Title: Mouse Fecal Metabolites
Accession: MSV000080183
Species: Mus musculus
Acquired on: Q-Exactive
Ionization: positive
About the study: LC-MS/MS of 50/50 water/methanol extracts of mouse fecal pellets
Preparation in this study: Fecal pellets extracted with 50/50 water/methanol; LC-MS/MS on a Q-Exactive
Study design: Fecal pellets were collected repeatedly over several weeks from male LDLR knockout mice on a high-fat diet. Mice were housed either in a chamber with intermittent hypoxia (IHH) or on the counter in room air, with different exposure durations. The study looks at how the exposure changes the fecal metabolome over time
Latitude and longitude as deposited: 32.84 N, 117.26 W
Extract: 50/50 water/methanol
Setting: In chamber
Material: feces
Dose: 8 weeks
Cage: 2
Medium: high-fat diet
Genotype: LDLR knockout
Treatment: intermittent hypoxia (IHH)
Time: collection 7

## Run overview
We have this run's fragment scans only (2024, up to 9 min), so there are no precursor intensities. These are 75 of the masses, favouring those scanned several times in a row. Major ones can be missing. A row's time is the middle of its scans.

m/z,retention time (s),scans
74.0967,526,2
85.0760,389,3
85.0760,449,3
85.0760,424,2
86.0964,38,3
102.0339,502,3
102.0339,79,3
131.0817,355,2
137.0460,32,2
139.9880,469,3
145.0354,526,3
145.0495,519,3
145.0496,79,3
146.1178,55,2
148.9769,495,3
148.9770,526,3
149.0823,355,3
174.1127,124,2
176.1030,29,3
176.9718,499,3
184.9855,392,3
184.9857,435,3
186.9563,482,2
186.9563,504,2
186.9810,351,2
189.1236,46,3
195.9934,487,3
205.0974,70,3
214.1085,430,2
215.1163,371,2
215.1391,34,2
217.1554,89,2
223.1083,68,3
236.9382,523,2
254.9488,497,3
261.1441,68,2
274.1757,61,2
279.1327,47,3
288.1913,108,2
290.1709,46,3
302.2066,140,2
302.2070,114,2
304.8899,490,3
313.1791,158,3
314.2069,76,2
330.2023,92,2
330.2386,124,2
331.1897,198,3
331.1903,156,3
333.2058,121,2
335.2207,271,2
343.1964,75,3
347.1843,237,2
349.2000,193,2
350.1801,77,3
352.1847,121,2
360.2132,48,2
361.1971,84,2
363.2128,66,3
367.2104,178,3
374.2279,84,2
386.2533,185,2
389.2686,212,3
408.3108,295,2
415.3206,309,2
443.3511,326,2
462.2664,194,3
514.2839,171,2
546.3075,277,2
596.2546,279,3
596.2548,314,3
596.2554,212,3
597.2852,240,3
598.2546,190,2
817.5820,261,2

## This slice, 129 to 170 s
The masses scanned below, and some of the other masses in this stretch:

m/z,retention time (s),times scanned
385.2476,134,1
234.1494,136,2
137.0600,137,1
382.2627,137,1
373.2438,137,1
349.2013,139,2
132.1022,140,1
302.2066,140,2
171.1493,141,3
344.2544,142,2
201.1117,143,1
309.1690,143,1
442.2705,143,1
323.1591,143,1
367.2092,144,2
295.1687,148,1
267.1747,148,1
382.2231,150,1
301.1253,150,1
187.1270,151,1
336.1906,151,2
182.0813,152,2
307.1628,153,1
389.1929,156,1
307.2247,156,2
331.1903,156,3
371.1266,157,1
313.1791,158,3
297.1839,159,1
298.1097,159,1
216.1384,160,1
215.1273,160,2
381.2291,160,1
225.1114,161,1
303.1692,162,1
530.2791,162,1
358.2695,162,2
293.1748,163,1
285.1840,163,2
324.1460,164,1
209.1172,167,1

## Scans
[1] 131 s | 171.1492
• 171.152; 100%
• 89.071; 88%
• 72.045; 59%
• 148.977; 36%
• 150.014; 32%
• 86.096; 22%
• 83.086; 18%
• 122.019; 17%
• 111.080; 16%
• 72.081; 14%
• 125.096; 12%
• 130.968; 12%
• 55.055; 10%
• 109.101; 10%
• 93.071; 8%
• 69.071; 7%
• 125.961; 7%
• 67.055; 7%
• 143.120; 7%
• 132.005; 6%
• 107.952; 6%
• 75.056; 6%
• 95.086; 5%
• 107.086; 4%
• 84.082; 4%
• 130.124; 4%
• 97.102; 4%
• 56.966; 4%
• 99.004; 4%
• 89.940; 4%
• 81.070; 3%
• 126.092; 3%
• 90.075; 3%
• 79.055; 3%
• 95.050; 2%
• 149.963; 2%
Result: By mass alone: 109.101 C8H13+, 95.086 C7H11+, 89.071 C3H9N2O+, 86.096 C5H12N+, 83.086 C6H11+, 75.056 C2H7N2O+, 72.081 C4H10N+, 72.045 C3H6NO+, 69.071 C5H9+, 67.055 C5H7+, 55.055 C4H7+.

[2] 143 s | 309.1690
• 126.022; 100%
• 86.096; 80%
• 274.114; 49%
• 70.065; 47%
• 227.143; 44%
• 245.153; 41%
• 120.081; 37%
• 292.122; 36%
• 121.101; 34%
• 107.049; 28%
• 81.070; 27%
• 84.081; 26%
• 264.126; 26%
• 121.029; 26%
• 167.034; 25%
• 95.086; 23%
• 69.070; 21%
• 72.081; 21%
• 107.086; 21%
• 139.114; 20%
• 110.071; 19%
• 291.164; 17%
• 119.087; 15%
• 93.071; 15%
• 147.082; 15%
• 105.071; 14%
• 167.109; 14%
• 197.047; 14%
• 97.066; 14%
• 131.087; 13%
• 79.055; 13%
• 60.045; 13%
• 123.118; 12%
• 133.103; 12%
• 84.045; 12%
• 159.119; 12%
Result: Losses from the precursor: CH2O2 + H2O to 245.153. By mass alone: 121.101 C9H13+, 120.081 C8H10N+, 107.086 C8H11+, 105.071 C8H9+, 97.066 C6H9O+, 95.086 C7H11+, 93.071 C7H9+, 86.096 C5H12N+, 84.081 C5H10N+, 84.045 C4H6NO+, 81.070 C6H9+, 79.055 C6H7+, 72.081 C4H10N+, 70.065 C4H8N+, 69.070 C5H9+, 60.045 C2H6NO+.

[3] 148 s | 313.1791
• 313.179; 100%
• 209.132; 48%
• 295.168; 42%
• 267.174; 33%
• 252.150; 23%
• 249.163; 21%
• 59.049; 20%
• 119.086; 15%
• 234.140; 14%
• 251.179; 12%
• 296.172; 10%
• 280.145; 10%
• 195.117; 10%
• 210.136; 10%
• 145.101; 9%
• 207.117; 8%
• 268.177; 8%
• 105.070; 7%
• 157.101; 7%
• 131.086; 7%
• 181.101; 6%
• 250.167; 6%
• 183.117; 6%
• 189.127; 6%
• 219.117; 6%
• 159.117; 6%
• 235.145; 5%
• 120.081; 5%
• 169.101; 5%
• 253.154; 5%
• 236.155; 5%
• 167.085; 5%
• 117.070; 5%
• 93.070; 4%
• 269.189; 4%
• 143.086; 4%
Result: Precursor ion composition C20H25O3+; no structure assigned.
Peak formulas, by exact mass: m/z 313.179 precursor; m/z 295.168 C20H23O2+ loss of H2O; m/z 269.189 C19H25O+ loss of CO2; m/z 267.174 C19H23O+ loss of CH2O2; m/z 251.179 C19H23+ loss of CH2O3; m/z 249.163 C19H21+ loss of CH2O2 + H2O; m/z 219.117 C17H15+; m/z 209.132 C16H17+ loss of C4H8O3; m/z 207.117 C16H15+ loss of C4H10O3; m/z 195.117 C15H15+ loss of C5H10O3; m/z 189.127 C13H17O+ loss of C7H8O2; m/z 183.117 C14H15+ loss of C6H10O3; m/z 181.101 C14H13+ loss of C6H12O3; m/z 169.101 C13H13+ loss of C7H12O3; m/z 167.085 C13H11+ loss of C7H14O3; m/z 159.117 C12H15+ loss of C8H10O3; m/z 157.101 C12H13+ loss of C8H12O3; m/z 145.101 C11H13+ loss of C9H12O3; m/z 143.086 C11H11+ loss of C9H14O3; m/z 131.086 C10H11+ loss of C10H14O3; m/z 119.086 C9H11+ loss of C11H14O3; m/z 117.070 C9H9+ loss of C11H16O3; m/z 105.070 C8H9+; m/z 93.070 C7H9+; m/z 59.049 C3H7O+

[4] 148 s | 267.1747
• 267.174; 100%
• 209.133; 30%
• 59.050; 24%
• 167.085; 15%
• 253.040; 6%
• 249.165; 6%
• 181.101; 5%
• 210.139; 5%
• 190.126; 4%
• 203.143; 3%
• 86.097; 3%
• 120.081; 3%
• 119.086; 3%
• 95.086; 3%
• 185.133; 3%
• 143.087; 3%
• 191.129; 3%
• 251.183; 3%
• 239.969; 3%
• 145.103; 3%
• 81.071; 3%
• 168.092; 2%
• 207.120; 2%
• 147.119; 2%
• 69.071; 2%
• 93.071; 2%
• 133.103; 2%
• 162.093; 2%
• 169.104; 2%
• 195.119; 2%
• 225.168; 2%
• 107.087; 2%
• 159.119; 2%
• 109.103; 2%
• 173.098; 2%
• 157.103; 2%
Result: Formula only (level 4): ion C19H23O+; adduct uncertain.
Peak formulas, by exact mass: m/z 267.174 precursor; m/z 249.165 C19H21+ loss of H2O; m/z 209.133 C16H17+ loss of C3H6O; m/z 203.143 C14H19O+ loss of C5H4; m/z 185.133 C14H17+ loss of C5H6O; m/z 181.101 C14H13+ loss of C5H10O; m/z 167.085 C13H11+ loss of C6H12O; m/z 119.086 C9H11+ loss of C10H12O; m/z 107.087 C8H11+ loss of C11H12O; m/z 95.086 C7H11+ loss of C12H12O; m/z 93.071 C7H9+ loss of C12H14O; m/z 81.071 C6H9+ loss of C13H14O; m/z 69.071 C5H9+ loss of C14H14O; m/z 59.050 C3H7O+

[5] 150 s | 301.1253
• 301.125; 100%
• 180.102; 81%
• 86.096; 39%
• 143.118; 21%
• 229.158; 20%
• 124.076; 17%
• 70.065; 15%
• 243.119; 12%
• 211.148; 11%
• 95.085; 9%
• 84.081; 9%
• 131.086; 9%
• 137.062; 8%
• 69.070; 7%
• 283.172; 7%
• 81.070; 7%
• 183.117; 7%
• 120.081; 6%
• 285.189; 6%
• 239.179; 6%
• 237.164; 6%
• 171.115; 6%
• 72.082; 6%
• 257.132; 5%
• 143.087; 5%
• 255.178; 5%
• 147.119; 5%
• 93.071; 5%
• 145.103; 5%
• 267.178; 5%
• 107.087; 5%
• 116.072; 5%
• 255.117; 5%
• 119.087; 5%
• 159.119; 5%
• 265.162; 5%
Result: By mass alone: 131.086 C10H11+, 120.081 C8H10N+, 119.087 C9H11+, 107.087 C8H11+, 95.085 C7H11+, 93.071 C7H9+, 86.096 C5H12N+, 84.081 C5H10N+, 81.070 C6H9+, 72.082 C4H10N+, 70.065 C4H8N+, 69.070 C5H9+.

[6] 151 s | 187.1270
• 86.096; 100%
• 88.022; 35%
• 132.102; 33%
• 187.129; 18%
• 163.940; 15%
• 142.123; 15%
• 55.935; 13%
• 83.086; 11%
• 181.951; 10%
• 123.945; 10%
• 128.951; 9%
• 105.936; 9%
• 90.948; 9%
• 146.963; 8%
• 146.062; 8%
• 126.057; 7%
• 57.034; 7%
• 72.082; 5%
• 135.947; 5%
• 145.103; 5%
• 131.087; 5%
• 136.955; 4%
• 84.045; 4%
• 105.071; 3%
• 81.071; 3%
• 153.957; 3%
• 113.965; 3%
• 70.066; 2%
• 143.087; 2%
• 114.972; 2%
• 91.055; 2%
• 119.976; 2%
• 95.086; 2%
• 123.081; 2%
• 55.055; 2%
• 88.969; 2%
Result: Best ion formula, uncertain: C9H19N2S+. This spectrum alone may not be enough to confirm it.
Chance of each structure for C9H18N2S [M+H]+: 3-cyclohexyl-1,1-dimethylthiourea, CN(C)C(=S)NC1CCCCC1 0.36; none of these 0.64
Peak formulas, by exact mass: m/z 145.103 C8H17S+ loss of CH2N2; m/z 88.022 C3H6NS+ loss of C6H13N; m/z 86.096 C5H12N+ loss of C4H7NS; m/z 83.086 C6H11+ loss of C3H8N2S; m/z 72.082 C4H10N+ loss of C5H9NS

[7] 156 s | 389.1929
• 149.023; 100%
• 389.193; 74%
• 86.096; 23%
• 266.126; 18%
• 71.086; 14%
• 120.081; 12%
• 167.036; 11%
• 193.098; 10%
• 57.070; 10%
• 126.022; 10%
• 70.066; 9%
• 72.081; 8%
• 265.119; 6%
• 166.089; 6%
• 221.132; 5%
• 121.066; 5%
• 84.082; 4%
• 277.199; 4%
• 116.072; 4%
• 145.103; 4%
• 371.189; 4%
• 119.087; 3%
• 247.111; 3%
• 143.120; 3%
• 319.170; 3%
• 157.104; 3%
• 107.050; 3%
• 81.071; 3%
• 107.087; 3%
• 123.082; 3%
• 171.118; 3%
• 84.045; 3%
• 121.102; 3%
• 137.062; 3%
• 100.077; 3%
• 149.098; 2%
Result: By mass alone: 120.081 C8H10N+, 86.096 C5H12N+, 72.081 C4H10N+, 71.086 C5H11+, 70.066 C4H8N+, 57.070 C4H9+.

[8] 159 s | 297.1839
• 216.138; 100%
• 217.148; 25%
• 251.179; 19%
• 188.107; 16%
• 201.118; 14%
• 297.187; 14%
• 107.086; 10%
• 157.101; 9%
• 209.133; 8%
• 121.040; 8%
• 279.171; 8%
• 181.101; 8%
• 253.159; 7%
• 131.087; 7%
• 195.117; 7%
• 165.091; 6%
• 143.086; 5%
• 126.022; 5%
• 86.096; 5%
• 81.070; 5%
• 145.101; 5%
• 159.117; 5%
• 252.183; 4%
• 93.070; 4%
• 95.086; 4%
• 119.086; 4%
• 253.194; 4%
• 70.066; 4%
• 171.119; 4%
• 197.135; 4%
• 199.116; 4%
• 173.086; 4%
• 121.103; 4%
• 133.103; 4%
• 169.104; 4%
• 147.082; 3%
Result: Best ion formula, uncertain: C20H25O2+. This ion alone may not settle the call. Much of the strong signal is not assigned to this ion.

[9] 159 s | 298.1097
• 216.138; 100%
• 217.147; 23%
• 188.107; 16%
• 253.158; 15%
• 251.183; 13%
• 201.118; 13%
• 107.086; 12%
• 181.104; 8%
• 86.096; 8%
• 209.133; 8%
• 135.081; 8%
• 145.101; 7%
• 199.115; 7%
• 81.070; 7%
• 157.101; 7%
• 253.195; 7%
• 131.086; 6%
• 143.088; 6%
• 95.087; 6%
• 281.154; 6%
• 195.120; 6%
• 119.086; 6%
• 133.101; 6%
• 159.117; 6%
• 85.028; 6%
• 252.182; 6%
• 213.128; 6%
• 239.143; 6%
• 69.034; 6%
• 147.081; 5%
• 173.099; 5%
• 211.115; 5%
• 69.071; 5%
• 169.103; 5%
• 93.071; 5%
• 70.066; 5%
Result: By mass alone: 159.117 C12H15+, 157.101 C12H13+, 145.101 C11H13+, 133.101 C10H13+, 131.086 C10H11+, 119.086 C9H11+, 107.086 C8H11+, 95.087 C7H11+, 86.096 C5H12N+, 85.028 C4H5O2+, 81.070 C6H9+. Candidate ion formulas, none certain: C14H20NO4S+, score 0.38.

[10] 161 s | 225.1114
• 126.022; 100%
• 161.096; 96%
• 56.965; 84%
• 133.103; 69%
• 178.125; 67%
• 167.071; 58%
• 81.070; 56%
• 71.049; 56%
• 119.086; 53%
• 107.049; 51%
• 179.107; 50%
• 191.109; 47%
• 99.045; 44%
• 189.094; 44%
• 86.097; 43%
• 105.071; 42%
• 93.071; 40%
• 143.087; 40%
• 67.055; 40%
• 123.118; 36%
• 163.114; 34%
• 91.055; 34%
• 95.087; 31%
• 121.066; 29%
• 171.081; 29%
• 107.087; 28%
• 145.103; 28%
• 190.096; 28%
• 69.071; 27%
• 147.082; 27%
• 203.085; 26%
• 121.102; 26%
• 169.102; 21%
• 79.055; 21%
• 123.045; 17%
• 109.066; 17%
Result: Losses from the precursor: CH2O2 to 179.107, 3 H2O to 171.081, CH2O2 + H2O to 161.096, C6H10O4 to 79.055. By mass alone: 123.045 C7H7O2+, 121.102 C9H13+, 119.086 C9H11+, 109.066 C7H9O+, 107.087 C8H11+, 105.071 C8H9+, 99.045 C5H7O2+, 95.087 C7H11+, 93.071 C7H9+, 91.055 C7H7+, 86.097 C5H12N+, 81.070 C6H9+, 79.055 C6H7+, 69.071 C5H9+, 67.055 C5H7+.

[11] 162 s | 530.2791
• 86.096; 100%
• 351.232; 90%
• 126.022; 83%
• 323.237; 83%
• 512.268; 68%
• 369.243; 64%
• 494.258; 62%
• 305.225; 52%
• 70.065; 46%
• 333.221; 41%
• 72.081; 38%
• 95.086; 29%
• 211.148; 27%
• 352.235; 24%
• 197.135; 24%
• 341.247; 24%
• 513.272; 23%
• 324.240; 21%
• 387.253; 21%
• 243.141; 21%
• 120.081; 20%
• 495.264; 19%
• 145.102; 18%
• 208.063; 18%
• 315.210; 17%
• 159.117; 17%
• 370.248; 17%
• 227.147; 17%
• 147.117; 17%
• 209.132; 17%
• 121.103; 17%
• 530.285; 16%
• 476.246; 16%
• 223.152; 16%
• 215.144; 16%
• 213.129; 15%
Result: Likely formula C26H43NO8S ([M+H]+, ion C26H44NO8S+). Class: Steroids and steroid derivatives.
Chance of each structure for C26H43NO8S [M+H]+: CC(C=CC(=O)NCCS(=O)(=O)O)C1CCC2C3C(O)C(O)C4CC(O)CCC4(C)C3CC(O)C12C 0.16; CC(CCC(=O)NCCS(=O)(=O)O)C1CCC2C3C(O)CC4CC(O)CCC4(C)C3C(O)C(=O)C12C (in silico) 0.05; none of these 0.79
Peak formulas, by exact mass: m/z 530.285 precursor; m/z 512.268 C26H42NO7S+ loss of H2O; m/z 494.258 C26H40NO6S+ loss of 2 H2O; m/z 476.246 C26H38NO5S+ loss of 3 H2O; m/z 369.243 C24H33O3+; m/z 351.232 C24H31O2+; m/z 341.247 C23H33O2+; m/z 333.221 C24H29O+; m/z 323.237 C23H31O+; m/z 315.210 C24H27+; m/z 305.225 C23H29+; m/z 243.141 C13H23O2S+; m/z 227.147 C13H23OS+; m/z 223.152 C14H23S+; m/z 215.144 C15H19O+; m/z 211.148 C16H19+; m/z 209.132 C16H17+; m/z 208.063 C7H14NO4S+; m/z 197.135 C12H21S+; m/z 159.117 C12H15+; m/z 147.117 C11H15+; m/z 145.102 C11H13+; m/z 126.022 C2H8NO3S+; m/z 120.081 C8H10N+; m/z 95.086 C7H11+; m/z 86.096 C5H12N+; m/z 72.081 C4H10N+; m/z 70.065 C4H8N+

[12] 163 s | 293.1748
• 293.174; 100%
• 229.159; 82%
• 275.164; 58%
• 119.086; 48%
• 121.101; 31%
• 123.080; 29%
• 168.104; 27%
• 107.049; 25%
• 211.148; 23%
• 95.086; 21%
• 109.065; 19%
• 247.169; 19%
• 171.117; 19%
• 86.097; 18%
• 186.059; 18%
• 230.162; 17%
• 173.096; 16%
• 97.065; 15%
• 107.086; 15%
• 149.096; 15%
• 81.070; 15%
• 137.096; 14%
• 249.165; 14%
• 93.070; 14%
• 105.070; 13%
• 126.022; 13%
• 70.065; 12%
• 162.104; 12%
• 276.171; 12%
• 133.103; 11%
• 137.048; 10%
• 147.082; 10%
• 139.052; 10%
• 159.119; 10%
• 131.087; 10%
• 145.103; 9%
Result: Level 4: C17H24O4 | [M+H]+.
Peak formulas, by exact mass: m/z 293.174 precursor; m/z 275.164 C17H23O3+ loss of H2O; m/z 247.169 C16H23O2+ loss of CH2O2; m/z 229.159 C16H21O+ loss of CH2O2 + H2O; m/z 211.148 C16H19+; m/z 173.096 C12H13O+ loss of C5H12O3; m/z 171.117 C13H15+ loss of C4H10O4; m/z 149.096 C10H13O+ loss of C7H12O3; m/z 137.096 C9H13O+ loss of C8H12O3; m/z 123.080 C8H11O+ loss of C9H14O3; m/z 121.101 C9H13+ loss of C8H12O4; m/z 119.086 C9H11+ loss of C8H14O4; m/z 109.065 C7H9O+ loss of C10H16O3; m/z 107.086 C8H11+ loss of C9H14O4; m/z 107.049 C7H7O+ loss of C10H18O3; m/z 105.070 C8H9+ loss of C9H16O4; m/z 97.065 C6H9O+ loss of C11H16O3; m/z 95.086 C7H11+ loss of C10H14O4; m/z 93.070 C7H9+; m/z 81.070 C6H9+

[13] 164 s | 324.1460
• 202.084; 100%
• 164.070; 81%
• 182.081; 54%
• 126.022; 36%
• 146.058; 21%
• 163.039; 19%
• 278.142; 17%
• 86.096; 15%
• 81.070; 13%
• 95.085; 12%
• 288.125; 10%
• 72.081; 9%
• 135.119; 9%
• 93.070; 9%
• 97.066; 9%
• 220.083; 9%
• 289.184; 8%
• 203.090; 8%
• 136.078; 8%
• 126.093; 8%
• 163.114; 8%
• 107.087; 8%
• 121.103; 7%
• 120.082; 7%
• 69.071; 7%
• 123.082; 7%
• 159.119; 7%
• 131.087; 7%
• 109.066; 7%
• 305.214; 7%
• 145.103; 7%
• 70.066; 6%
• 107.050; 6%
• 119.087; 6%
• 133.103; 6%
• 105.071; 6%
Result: Likely formula C13H25NO6S ([M+H]+, ion C13H26NO6S+).
Chance of each structure for C13H25NO6S [M+H]+: O=C(O)CCCCCCCCCC(=O)NCCS(=O)(=O)O (in silico) 0.14; none of these 0.86
Peak formulas, by exact mass: m/z 288.125 C13H22NO4S+ loss of 2 H2O; m/z 278.142 C12H24NO4S+ loss of CH2O2; m/z 220.083 C8H14NO6+ loss of C5H12S; m/z 164.070 C9H10NO2+; m/z 163.039 C9H7O3+; m/z 159.119 C9H19S+ loss of C4H7NO6; m/z 126.022 C2H8NO3S+ loss of C11H18O3; m/z 109.066 C7H9O+; m/z 107.087 C8H11+; m/z 107.050 C7H7O+; m/z 105.071 C8H9+; m/z 97.066 C6H9O+; m/z 95.085 C7H11+; m/z 93.070 C7H9+; m/z 86.096 C5H12N+; m/z 81.070 C6H9+; m/z 72.081 C4H10N+; m/z 70.066 C4H8N+; m/z 69.071 C5H9+

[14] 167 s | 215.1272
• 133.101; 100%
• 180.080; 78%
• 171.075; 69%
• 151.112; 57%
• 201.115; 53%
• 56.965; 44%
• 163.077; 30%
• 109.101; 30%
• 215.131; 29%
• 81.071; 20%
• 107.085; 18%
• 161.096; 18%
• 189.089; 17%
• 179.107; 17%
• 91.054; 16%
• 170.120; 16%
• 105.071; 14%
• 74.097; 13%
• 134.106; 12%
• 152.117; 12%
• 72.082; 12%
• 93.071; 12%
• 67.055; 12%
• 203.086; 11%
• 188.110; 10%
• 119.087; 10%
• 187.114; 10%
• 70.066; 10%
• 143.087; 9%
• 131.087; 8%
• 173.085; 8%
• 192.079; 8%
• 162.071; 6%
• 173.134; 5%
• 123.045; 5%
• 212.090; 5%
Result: Ion formula C11H19O4+; adduct and structure open. A better scan would help confirm this. Much of the strong signal is not assigned to this ion.

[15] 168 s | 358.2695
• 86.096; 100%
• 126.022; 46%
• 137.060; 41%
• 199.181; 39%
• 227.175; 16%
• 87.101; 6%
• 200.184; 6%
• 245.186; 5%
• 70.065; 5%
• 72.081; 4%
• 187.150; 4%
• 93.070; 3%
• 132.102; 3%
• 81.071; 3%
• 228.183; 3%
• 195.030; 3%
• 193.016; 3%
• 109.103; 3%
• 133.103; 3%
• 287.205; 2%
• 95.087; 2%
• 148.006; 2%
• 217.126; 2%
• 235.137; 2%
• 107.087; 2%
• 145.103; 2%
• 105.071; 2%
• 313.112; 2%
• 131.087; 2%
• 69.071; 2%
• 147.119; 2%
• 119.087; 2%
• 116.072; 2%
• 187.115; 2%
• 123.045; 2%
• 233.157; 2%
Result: Likely formula C18H35N3O4 ([M+H]+, ion C18H36N3O4+).
Chance of each structure for C18H35N3O4 [M+H]+: Leu-leu-leu, CC(C)CC(N)C(=O)NC(CC(C)C)C(=O)NC(CC(C)C)C(=O)O 0.12; Leu-Leu-Ile, CCC(C)C(NC(=O)C(CC(C)C)NC(=O)C(N)CC(C)C)C(=O)O 0.05; Ile-Ile-Ile, CCC(C)C(N)C(=O)NC(C(=O)NC(C(=O)O)C(C)CC)C(C)CC 0.04; Leu-Ile-Leu, CCC(C)C(NC(=O)C(N)CC(C)C)C(=O)NC(CC(C)C)C(=O)O 0.04; Ile-Ile-Leu, CCC(C)C(N)C(=O)NC(C(=O)NC(CC(C)C)C(=O)O)C(C)CC 0.03; none of these 0.72
Peak formulas, by exact mass: m/z 245.186 C12H25N2O3+ loss of C6H11NO; m/z 227.175 C12H23N2O2+ loss of C6H13NO2; m/z 199.181 C11H23N2O+ loss of C7H13NO3; m/z 137.060 C8H9O2+; m/z 86.096 C5H12N+; m/z 70.065 C4H8N+

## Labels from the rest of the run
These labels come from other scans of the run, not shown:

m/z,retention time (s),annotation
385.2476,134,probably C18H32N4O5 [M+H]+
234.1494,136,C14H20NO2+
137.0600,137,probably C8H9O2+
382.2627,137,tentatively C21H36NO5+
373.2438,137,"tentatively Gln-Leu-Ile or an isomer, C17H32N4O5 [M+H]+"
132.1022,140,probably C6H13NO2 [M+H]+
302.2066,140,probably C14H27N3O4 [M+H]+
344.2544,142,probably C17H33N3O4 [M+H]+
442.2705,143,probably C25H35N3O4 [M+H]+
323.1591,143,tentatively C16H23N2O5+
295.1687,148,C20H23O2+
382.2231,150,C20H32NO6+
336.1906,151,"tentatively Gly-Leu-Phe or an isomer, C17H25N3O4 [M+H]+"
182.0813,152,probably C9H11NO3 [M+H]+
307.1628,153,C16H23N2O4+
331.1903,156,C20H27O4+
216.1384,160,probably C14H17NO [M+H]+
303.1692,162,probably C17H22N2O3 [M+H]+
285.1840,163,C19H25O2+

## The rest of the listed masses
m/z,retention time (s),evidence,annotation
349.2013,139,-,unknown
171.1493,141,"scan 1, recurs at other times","unknown (perhaps background, or a peak's tail)"
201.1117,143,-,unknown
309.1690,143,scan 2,unknown
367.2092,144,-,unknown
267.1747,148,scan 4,C19H23O+
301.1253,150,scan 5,unknown
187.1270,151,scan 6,tentatively C9H19N2S+
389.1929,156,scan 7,unknown
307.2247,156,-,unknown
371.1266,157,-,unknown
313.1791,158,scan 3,C20H25O3+
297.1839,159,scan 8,tentatively C20H25O2+ (the spectrum may be mixed)
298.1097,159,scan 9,unknown
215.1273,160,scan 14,probably C11H19O4+ (the spectrum may be mixed)
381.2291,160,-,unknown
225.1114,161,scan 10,unknown
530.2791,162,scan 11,probably C26H43NO8S [M+H]+
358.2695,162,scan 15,probably C18H35N3O4 [M+H]+
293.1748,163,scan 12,probably C17H24O4 [M+H]+
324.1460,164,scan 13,probably C13H25NO6S [M+H]+
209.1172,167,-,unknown